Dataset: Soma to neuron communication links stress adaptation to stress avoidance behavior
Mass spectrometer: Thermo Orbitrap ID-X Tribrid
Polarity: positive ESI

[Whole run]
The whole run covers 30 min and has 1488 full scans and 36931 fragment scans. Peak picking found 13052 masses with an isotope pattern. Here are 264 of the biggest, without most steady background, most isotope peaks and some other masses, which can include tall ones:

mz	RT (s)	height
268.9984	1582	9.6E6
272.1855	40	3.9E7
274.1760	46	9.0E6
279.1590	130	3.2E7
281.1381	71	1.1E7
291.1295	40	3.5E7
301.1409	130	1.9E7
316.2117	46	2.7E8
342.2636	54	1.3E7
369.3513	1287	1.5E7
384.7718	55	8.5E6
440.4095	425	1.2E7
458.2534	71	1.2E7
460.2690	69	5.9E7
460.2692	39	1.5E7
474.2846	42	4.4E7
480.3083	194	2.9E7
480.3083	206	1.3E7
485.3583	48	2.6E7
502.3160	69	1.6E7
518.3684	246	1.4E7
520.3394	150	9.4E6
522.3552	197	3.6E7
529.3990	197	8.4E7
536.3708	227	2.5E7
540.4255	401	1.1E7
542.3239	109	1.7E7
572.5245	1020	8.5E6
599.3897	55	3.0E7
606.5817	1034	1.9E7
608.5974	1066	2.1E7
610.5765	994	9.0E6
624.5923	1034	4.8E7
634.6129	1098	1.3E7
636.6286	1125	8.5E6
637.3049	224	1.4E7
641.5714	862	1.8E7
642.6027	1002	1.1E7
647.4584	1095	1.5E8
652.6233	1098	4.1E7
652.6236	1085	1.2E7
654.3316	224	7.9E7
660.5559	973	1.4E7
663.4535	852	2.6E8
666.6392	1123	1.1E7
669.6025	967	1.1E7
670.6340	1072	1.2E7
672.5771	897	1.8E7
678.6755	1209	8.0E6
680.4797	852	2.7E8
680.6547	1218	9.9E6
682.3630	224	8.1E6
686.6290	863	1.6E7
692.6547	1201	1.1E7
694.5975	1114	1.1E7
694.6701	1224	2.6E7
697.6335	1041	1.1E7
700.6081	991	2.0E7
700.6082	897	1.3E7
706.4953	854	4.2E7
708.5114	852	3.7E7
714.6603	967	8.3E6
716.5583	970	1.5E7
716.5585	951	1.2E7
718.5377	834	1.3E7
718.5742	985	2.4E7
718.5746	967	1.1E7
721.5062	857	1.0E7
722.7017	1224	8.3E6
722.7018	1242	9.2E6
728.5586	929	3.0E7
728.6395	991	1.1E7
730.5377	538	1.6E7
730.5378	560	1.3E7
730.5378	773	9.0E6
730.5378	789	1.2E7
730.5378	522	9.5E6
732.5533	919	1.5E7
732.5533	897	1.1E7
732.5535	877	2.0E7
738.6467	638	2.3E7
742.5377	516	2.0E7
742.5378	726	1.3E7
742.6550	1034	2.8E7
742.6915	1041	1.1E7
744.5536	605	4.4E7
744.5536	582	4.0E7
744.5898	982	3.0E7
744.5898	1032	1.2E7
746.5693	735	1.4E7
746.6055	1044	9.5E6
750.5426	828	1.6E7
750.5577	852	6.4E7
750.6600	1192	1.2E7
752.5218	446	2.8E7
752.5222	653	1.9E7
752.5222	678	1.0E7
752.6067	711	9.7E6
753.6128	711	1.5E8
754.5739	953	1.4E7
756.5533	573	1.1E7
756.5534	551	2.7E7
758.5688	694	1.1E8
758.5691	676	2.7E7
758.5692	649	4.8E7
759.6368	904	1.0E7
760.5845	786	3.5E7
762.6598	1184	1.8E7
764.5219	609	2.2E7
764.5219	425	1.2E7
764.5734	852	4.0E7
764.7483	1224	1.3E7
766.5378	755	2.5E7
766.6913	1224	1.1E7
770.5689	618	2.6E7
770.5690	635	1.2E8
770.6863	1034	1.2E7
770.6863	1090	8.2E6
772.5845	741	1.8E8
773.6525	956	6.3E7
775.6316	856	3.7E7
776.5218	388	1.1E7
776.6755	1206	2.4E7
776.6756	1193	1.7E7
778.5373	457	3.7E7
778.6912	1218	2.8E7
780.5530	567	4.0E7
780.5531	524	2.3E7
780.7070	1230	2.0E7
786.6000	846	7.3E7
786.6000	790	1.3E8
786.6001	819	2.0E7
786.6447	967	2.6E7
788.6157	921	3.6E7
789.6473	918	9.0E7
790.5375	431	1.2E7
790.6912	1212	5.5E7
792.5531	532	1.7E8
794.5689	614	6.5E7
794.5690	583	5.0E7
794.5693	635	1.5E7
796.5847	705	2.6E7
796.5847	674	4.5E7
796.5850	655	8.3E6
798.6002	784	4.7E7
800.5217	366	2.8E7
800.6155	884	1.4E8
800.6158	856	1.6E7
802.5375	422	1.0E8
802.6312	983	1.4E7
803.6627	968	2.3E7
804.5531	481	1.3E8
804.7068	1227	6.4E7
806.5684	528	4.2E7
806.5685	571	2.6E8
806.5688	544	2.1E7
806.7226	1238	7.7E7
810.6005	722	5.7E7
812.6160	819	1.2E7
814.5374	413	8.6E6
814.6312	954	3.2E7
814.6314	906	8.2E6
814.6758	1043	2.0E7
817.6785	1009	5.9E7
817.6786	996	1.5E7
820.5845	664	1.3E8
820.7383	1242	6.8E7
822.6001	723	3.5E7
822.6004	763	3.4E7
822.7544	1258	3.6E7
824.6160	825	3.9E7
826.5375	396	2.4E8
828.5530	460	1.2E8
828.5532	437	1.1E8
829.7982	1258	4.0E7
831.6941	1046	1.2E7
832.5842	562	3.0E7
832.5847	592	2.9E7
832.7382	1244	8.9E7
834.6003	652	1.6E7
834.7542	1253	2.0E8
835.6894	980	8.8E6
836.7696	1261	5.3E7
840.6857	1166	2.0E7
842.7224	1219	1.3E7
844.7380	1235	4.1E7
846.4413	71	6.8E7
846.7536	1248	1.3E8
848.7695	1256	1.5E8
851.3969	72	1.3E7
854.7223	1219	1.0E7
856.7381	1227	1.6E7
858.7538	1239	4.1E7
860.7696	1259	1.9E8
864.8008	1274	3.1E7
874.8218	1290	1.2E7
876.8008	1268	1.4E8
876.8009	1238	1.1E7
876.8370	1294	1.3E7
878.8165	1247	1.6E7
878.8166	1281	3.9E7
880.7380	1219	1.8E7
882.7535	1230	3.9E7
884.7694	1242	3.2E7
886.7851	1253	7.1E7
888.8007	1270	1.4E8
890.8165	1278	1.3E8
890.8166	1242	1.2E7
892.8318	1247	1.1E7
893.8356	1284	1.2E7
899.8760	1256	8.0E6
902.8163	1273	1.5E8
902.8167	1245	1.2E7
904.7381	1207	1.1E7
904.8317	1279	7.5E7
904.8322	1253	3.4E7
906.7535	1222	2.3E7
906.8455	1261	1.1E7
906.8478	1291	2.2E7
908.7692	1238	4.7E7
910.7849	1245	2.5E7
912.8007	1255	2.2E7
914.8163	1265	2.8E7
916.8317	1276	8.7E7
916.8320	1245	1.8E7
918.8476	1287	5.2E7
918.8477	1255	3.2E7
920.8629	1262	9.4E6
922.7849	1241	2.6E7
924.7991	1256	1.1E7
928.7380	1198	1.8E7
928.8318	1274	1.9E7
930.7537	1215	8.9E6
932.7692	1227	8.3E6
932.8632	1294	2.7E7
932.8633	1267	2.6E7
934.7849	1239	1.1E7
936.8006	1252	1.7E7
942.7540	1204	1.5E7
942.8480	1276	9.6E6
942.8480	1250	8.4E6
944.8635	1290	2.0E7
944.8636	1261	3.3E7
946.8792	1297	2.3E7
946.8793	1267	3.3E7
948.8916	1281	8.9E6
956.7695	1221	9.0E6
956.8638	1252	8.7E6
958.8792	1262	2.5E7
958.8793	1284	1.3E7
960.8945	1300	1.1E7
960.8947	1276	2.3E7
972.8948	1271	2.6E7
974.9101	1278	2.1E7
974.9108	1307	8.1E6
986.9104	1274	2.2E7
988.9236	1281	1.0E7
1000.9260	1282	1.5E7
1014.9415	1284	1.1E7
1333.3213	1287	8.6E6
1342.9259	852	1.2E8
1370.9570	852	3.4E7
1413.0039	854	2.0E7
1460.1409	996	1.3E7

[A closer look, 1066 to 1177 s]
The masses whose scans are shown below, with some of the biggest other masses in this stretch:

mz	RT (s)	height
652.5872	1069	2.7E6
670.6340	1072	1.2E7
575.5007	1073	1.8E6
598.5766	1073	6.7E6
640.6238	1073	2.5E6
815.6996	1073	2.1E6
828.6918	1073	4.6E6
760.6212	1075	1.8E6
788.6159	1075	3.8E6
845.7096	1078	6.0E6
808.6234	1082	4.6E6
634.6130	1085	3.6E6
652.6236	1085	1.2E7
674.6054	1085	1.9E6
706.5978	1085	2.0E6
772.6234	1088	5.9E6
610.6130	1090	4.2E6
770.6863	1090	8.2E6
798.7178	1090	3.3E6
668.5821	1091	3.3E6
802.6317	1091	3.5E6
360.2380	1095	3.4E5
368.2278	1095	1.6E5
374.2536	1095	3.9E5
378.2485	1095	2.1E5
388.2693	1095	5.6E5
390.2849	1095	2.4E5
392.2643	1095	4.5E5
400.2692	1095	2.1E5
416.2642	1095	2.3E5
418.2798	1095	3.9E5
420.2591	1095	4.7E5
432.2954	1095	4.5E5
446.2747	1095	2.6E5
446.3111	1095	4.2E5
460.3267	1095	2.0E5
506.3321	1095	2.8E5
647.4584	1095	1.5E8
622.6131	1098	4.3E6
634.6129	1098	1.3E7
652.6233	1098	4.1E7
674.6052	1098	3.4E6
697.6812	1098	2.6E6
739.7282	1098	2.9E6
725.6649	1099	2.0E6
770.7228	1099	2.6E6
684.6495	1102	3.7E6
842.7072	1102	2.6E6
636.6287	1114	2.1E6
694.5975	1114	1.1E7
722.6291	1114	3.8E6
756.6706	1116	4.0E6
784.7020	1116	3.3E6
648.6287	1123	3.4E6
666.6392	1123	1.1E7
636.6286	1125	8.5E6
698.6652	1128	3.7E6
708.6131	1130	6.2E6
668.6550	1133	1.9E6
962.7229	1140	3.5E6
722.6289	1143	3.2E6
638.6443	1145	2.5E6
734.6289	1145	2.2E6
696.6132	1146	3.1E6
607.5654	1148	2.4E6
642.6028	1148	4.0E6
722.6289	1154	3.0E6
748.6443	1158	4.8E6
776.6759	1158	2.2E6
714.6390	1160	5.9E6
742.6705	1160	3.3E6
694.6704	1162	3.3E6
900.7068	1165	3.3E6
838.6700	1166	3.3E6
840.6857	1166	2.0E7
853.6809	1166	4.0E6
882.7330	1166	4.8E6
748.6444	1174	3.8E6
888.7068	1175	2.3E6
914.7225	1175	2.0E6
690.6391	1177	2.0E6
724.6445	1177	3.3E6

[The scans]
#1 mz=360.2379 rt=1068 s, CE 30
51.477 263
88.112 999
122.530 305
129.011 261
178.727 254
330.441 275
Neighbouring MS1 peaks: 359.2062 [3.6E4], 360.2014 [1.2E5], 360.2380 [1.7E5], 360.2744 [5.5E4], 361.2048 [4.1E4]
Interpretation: Ion formula probably C18H34NO6+. A better scan would help confirm this. Much of the strong signal is not assigned to this ion. The spectrum may be mixed.

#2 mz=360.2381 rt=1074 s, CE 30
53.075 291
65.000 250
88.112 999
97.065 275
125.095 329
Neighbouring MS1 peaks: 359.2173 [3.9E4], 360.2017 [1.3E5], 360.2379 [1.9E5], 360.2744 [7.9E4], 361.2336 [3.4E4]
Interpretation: Ion formula probably C18H34NO6+. A better scan would help confirm this. The spectrum may be mixed.
Fragment ions: m/z 88.112 C5H14N+; m/z 97.065 C6H9O+; m/z 125.095 C8H13O+

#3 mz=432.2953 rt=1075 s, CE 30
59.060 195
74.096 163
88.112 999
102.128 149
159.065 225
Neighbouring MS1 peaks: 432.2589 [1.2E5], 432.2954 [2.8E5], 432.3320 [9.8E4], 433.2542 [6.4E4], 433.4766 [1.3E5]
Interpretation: Ion formula probably C22H42NO7+. The spectrum may be mixed.
Candidates for C22H38O7 [M+NH4]+, with the chance of each: 0.14 Ascorbyl palmitate, CCCCCCCCCCCCCCCC(=O)OCC(O)C1OC(=O)C(O)=C1O; 0.86 other
Fragment ions: m/z 74.096 C4H12N+; m/z 88.112 C5H14N+; m/z 102.128 C6H16N+; m/z 159.065 C7H11O4+

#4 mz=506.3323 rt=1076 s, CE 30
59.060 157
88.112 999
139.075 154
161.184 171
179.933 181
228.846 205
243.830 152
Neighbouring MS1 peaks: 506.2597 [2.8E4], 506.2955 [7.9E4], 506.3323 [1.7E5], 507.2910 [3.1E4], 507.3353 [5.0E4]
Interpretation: Low-mass fragments fit 139.075 C8H11O2+, 88.112 C5H14N+, 59.060 C2H7N2+.

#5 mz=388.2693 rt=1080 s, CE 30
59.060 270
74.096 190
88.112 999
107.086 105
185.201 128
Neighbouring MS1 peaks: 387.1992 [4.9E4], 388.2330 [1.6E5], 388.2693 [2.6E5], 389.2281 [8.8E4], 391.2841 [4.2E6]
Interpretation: Ion formula probably C20H38NO6+. A better scan would help confirm this. The spectrum may be mixed.
Fragment ions: m/z 74.096 C4H12N+; m/z 88.112 C5H14N+; m/z 107.086 C8H11+

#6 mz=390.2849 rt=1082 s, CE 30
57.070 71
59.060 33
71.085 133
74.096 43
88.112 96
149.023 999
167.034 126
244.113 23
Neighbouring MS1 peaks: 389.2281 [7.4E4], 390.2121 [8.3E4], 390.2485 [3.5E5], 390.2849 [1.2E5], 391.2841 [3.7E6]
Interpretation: Ion formula probably C20H40NO6+. This ion alone may not settle the call. The spectrum may be mixed.
Fragment ions: m/z 57.070 C4H9+; m/z 71.085 C5H11+; m/z 74.096 C4H12N+; m/z 88.112 C5H14N+; m/z 149.023 C8H5O3+; m/z 167.034 C8H7O4+

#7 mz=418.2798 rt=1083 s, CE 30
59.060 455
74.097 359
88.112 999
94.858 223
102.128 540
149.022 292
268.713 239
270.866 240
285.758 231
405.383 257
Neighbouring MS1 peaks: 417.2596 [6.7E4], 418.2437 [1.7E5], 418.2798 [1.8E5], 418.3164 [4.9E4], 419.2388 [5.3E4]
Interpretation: Ion formula probably C21H40NO7+. A better scan would help confirm this. The spectrum may be mixed.
Fragment ions: m/z 74.097 C4H12N+; m/z 88.112 C5H14N+; m/z 102.128 C6H16N+; m/z 149.022 C8H5O3+

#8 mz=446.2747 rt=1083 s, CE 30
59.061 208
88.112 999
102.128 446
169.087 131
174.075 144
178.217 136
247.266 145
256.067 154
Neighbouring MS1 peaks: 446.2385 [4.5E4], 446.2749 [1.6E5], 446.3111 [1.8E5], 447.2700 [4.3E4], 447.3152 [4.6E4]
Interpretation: Low-mass fragments fit 102.128 C6H16N+, 88.112 C5H14N+, 59.061 C2H7N2+. The spectrum may be mixed.

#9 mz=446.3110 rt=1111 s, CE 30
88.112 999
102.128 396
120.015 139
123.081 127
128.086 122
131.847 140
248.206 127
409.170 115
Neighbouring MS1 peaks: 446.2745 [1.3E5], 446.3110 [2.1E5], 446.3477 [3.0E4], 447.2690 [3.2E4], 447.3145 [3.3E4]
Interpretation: Ranked ion formulas (unconfirmed): C23H44NO7+, score 0.42. Low-mass fragments fit 102.128 C6H16N+, 88.112 C5H14N+. The spectrum may be mixed.

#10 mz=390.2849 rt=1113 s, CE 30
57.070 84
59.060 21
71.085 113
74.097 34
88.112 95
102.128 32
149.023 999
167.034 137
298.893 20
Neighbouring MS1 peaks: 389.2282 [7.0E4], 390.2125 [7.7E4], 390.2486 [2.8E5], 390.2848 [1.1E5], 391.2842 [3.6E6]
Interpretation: Ion formula probably C20H40NO6+. This ion alone may not settle the call. The spectrum may be mixed.
Fragment ions: m/z 57.070 C4H9+; m/z 71.085 C5H11+; m/z 88.112 C5H14N+; m/z 149.023 C8H5O3+; m/z 167.034 C8H7O4+

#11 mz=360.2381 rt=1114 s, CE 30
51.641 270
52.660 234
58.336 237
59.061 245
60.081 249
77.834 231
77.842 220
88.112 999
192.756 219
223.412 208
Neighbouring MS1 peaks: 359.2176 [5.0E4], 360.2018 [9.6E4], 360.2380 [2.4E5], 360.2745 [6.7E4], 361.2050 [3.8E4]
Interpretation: Ion formula probably C18H34NO6+. A better scan would help confirm this. Much of the strong signal is not assigned to this ion.

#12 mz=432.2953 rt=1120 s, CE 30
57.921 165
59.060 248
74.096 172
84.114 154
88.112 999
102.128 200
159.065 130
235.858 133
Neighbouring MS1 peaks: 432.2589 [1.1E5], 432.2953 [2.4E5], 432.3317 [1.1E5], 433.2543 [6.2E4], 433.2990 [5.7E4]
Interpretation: Ranked ion formulas (unconfirmed): C22H42NO7+, score 0.67. Top candidate: [M+H]+ of C22H41NO7. Under C22H42NO7+: peaks explained: 159.065 C7H11O4+, 102.128 C6H16N+, 88.112 C5H14N+, 74.096 C4H12N+. The spectrum may be mixed.

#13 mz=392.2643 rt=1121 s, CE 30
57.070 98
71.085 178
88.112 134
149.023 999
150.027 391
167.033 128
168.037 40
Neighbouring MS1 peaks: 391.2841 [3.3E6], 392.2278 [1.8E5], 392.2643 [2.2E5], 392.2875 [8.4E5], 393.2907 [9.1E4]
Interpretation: Ion formula probably C19H38NO7+. This ion alone may not settle the call. The spectrum may be mixed.
Fragment ions: m/z 57.070 C4H9+; m/z 71.085 C5H11+; m/z 88.112 C5H14N+; m/z 149.023 C8H5O3+; m/z 167.033 C8H7O4+

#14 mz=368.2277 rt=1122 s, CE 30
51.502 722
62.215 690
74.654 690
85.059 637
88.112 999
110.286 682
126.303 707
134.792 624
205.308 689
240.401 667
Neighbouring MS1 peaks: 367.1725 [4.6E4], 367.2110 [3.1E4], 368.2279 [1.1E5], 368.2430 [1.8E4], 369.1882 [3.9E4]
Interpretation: Ion formula probably C16H34NO8+. This ion alone may not settle the call. Much of the strong signal is not assigned to this ion.

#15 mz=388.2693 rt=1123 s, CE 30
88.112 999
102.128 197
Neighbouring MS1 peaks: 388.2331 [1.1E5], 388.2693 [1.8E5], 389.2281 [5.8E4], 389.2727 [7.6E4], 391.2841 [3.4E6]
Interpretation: Ion formula probably C20H38NO6+. A better scan would help confirm this. The spectrum may be mixed.
Fragment ions: m/z 88.112 C5H14N+; m/z 102.128 C6H16N+

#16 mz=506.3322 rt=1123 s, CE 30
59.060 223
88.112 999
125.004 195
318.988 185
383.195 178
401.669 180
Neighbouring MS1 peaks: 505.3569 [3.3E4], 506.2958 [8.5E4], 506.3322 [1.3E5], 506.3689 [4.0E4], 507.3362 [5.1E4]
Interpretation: Low-mass fragments fit 88.112 C5H14N+, 59.060 C2H7N2+. The spectrum may be mixed.

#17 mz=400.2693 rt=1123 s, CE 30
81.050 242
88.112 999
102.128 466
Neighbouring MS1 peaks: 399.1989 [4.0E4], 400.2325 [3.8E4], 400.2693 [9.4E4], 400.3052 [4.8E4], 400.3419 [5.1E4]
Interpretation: Ion formula probably C21H38NO6+. This ion alone may not settle the call. The spectrum may be mixed.
Fragment ions: m/z 88.112 C5H14N+; m/z 102.128 C6H16N+

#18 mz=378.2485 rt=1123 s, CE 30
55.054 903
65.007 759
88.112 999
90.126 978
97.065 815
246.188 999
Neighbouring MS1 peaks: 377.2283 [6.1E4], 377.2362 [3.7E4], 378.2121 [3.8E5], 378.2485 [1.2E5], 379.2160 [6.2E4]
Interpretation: Ion formula probably C18H36NO7+. A better scan would help confirm this. Much of the strong signal is not assigned to this ion. The spectrum may be mixed.

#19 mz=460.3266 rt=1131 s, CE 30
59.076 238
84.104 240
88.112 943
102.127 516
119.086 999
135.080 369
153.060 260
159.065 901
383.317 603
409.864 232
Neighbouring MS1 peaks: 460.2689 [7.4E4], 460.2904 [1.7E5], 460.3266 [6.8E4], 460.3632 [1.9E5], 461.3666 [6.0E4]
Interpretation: Ranked ion formulas (unconfirmed): C24H46NO7+, score 0.67. Under C24H46NO7+: assigned product ions: 159.065 C7H11O4+, 135.080 C9H11O+, 119.086 C9H11+, 102.127 C6H16N+, 88.112 C5H14N+. The spectrum may be mixed.

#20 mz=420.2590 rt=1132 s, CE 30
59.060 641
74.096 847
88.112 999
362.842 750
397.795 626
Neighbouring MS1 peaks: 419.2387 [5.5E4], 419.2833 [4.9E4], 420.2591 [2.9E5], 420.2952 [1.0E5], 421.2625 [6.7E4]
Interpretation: Ion formula probably C20H38NO8+. This ion alone may not settle the call. Much of the strong signal is not assigned to this ion.

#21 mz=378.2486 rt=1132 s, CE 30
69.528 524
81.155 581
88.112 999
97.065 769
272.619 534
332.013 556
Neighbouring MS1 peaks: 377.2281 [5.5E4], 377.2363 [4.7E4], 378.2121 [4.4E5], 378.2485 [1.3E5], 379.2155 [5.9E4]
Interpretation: Ion formula probably C18H36NO7+. A better scan would help confirm this. Much of the strong signal is not assigned to this ion. The spectrum may be mixed.

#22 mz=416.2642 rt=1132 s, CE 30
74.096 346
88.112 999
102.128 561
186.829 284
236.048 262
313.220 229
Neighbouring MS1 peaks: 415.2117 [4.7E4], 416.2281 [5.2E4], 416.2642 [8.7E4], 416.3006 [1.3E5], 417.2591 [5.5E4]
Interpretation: Low-mass fragments fit 102.128 C6H16N+, 88.112 C5H14N+, 74.096 C4H12N+. The spectrum may be mixed.

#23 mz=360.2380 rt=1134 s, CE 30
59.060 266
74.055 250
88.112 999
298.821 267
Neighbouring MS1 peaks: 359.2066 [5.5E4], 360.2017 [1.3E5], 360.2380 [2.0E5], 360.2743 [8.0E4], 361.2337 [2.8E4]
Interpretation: Ion formula probably C18H34NO6+. A better scan would help confirm this. The spectrum may be mixed.
Fragment ions: m/z 88.112 C5H14N+

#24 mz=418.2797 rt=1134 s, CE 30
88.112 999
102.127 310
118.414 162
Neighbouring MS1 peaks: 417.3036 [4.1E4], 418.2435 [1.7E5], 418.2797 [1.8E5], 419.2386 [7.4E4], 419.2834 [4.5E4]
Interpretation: Ion formula probably C21H40NO7+. A better scan would help confirm this. The spectrum may be mixed.
Fragment ions: m/z 88.112 C5H14N+; m/z 102.127 C6H16N+

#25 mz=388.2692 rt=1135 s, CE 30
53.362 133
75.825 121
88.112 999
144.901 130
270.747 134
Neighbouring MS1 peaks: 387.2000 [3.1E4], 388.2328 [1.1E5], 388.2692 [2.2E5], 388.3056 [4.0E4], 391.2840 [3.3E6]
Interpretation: Ion formula probably C20H38NO6+. A better scan would help confirm this. The spectrum may be mixed.
Fragment ions: m/z 88.112 C5H14N+

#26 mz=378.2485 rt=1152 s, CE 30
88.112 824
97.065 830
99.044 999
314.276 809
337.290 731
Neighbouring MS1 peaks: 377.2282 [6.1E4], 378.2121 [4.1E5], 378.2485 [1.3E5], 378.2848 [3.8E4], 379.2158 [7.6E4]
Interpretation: Composition C18H36NO7+; not identified further.
Fragment ions: m/z 88.112 C5H14N+; m/z 97.065 C6H9O+; m/z 99.044 C5H7O2+

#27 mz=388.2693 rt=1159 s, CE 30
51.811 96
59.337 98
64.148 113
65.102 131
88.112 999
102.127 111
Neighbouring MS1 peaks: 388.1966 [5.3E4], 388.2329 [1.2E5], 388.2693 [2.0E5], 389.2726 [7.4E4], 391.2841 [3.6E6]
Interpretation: Ion formula probably C20H38NO6+. A better scan would help confirm this. The spectrum may be mixed.
Candidates for C20H34O6 [M+NH4]+, with the chance of each: 0.10 TXB2, CCCCCC(O)C=CC1OC(O)CC(O)C1CC=CCCCC(=O)O; 0.90 other
Fragment ions: m/z 88.112 C5H14N+; m/z 102.127 C6H16N+

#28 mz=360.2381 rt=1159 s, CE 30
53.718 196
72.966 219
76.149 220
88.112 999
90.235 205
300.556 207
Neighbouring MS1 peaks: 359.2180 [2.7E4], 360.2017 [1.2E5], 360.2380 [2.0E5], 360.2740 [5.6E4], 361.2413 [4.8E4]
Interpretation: Ion formula probably C18H34NO6+. This ion alone may not settle the call. Much of the strong signal is not assigned to this ion. The spectrum may be mixed.

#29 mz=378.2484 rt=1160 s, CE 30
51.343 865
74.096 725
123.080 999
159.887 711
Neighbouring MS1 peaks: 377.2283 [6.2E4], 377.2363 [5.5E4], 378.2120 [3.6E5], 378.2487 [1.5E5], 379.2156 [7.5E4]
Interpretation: Ion formula probably C18H36NO7+. The spectrum may be mixed.
Fragment ions: m/z 74.096 C4H12N+; m/z 123.080 C8H11O+

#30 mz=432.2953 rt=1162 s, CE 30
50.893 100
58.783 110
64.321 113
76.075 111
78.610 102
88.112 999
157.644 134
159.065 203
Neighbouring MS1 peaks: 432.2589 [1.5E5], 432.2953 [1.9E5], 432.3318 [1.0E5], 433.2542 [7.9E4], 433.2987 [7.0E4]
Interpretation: Ion formula probably C22H42NO7+. The spectrum may be mixed.
Fragment ions: m/z 76.075 C3H10NO+; m/z 88.112 C5H14N+; m/z 159.065 C7H11O4+

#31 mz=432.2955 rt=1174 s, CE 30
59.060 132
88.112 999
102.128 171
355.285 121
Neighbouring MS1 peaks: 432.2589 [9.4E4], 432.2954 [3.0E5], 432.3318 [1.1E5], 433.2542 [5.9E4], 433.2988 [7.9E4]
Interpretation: Ion formula probably C22H42NO7+.
Fragment ions: m/z 88.112 C5H14N+; m/z 102.128 C6H16N+; m/z 355.285 C21H39O4+

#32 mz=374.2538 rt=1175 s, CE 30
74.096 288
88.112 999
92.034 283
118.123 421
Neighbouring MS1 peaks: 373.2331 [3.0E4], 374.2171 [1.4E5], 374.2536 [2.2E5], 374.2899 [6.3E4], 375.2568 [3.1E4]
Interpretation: Ion formula probably C19H36NO6+. A better scan would help confirm this. The spectrum may be mixed.
Fragment ions: m/z 74.096 C4H12N+; m/z 88.112 C5H14N+; m/z 92.034 C2H6NO3+; m/z 118.123 C6H16NO+

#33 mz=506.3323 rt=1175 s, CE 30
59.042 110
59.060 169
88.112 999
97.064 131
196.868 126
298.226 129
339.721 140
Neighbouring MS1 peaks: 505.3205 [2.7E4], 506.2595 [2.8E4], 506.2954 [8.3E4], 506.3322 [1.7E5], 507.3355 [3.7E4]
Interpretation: Low-mass fragments fit 97.064 C6H9O+, 88.112 C5H14N+, 59.060 C2H7N2+.

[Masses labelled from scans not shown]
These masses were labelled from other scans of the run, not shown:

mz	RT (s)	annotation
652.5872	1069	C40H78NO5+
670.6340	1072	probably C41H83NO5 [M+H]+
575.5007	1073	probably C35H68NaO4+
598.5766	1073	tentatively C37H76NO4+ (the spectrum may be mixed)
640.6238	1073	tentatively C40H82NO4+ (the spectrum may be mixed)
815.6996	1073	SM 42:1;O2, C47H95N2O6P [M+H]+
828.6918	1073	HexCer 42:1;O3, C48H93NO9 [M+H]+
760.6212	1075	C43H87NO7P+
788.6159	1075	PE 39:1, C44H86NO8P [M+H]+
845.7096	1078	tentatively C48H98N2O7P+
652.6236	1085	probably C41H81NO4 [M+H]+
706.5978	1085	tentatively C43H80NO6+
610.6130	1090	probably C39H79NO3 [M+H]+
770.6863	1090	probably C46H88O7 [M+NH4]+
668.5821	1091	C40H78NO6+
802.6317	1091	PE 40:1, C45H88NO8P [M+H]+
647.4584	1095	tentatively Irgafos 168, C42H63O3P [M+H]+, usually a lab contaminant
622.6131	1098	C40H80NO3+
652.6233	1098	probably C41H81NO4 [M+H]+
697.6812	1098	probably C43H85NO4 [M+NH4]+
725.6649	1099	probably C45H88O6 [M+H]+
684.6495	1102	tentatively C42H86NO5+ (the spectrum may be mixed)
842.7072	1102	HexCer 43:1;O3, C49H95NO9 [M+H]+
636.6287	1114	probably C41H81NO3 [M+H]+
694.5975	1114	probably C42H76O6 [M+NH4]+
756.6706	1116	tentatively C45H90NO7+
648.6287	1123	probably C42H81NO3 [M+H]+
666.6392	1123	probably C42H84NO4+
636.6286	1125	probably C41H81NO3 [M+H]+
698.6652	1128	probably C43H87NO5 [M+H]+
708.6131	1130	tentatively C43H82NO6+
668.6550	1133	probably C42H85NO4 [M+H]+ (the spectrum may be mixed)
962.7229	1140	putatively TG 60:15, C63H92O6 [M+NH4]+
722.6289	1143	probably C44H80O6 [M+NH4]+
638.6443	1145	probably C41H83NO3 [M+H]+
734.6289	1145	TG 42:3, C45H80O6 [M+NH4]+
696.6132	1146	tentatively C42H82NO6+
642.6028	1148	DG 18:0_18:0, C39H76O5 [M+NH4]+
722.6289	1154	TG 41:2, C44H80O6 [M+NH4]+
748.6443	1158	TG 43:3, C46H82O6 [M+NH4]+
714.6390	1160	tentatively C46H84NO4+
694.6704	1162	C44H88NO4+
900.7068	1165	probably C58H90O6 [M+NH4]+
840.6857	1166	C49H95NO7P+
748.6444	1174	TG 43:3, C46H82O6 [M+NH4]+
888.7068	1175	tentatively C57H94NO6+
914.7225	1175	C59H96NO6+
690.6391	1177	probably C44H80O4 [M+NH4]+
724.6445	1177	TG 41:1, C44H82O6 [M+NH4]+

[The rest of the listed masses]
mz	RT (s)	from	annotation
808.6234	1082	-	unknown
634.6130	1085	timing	probably [M+H-H2O]+ of the molecule that gives 652.6236 (C41H81NO4)
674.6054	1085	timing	probably [M+Na]+ of the molecule that gives 652.6236 (C41H81NO4)
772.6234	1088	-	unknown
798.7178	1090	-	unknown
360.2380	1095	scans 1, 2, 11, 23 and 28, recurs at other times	tentatively C18H34NO6+ (the spectrum may be mixed) (perhaps background, or a peak's tail)
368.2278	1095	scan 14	tentatively C16H34NO8+ (the spectrum may be mixed)
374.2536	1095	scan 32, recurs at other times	tentatively C19H36NO6+ (the spectrum may be mixed) (perhaps background, or a peak's tail)
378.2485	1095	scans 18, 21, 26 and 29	tentatively C18H36NO7+ (the spectrum may be mixed)
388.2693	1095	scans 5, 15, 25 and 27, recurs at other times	tentatively C20H38NO6+ (the spectrum may be mixed) (perhaps background, or a peak's tail)
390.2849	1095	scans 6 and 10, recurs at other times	tentatively C20H40NO6+ (the spectrum may be mixed) (perhaps background, or a peak's tail)
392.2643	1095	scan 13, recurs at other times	tentatively C19H38NO7+ (the spectrum may be mixed) (perhaps background, or a peak's tail)
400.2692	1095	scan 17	tentatively C21H38NO6+ (the spectrum may be mixed)
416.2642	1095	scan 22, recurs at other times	unknown (perhaps background, or a peak's tail)
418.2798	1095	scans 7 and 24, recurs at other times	tentatively C21H40NO7+ (the spectrum may be mixed) (perhaps background, or a peak's tail)
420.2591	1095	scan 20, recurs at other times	tentatively C20H38NO8+ (the spectrum may be mixed) (perhaps background, or a peak's tail)
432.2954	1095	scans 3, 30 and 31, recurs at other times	tentatively C22H42NO7+ (the spectrum may be mixed) (perhaps background, or a peak's tail)
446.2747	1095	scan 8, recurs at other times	unknown (perhaps background, or a peak's tail)
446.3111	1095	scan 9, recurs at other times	unknown (perhaps background, or a peak's tail)
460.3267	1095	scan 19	unknown
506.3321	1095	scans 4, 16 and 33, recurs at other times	unknown (perhaps background, or a peak's tail)
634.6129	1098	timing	probably [M+H-H2O]+ of the molecule that gives 652.6233 (C41H81NO4)
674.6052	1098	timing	probably [M+Na]+ of the molecule that gives 652.6233 (C41H81NO4)
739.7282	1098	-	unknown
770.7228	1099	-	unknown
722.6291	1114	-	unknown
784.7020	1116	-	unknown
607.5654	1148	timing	probably [M+H-H2O]+ of the molecule that gives 642.6028 (DG 18:0_18:0)
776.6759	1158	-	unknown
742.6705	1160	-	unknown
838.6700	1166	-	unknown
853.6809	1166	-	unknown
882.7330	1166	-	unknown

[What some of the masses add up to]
- At 1085 s, 3 masses probably come from one molecule, C41H81NO4: 652.6236 [M+H]+, 674.6054 [M+Na]+ and 634.6130 [M+H-H2O]+.
- At 1098 s, 3 masses probably come from one molecule, C41H81NO4: 652.6233 [M+H]+, 674.6052 [M+Na]+ and 634.6129 [M+H-H2O]+.
- At 1148 s, 2 masses probably come from one molecule, DG 18:0_18:0 (C39H76O5): 642.6028 [M+NH4]+ and 607.5654 [M+H-H2O]+.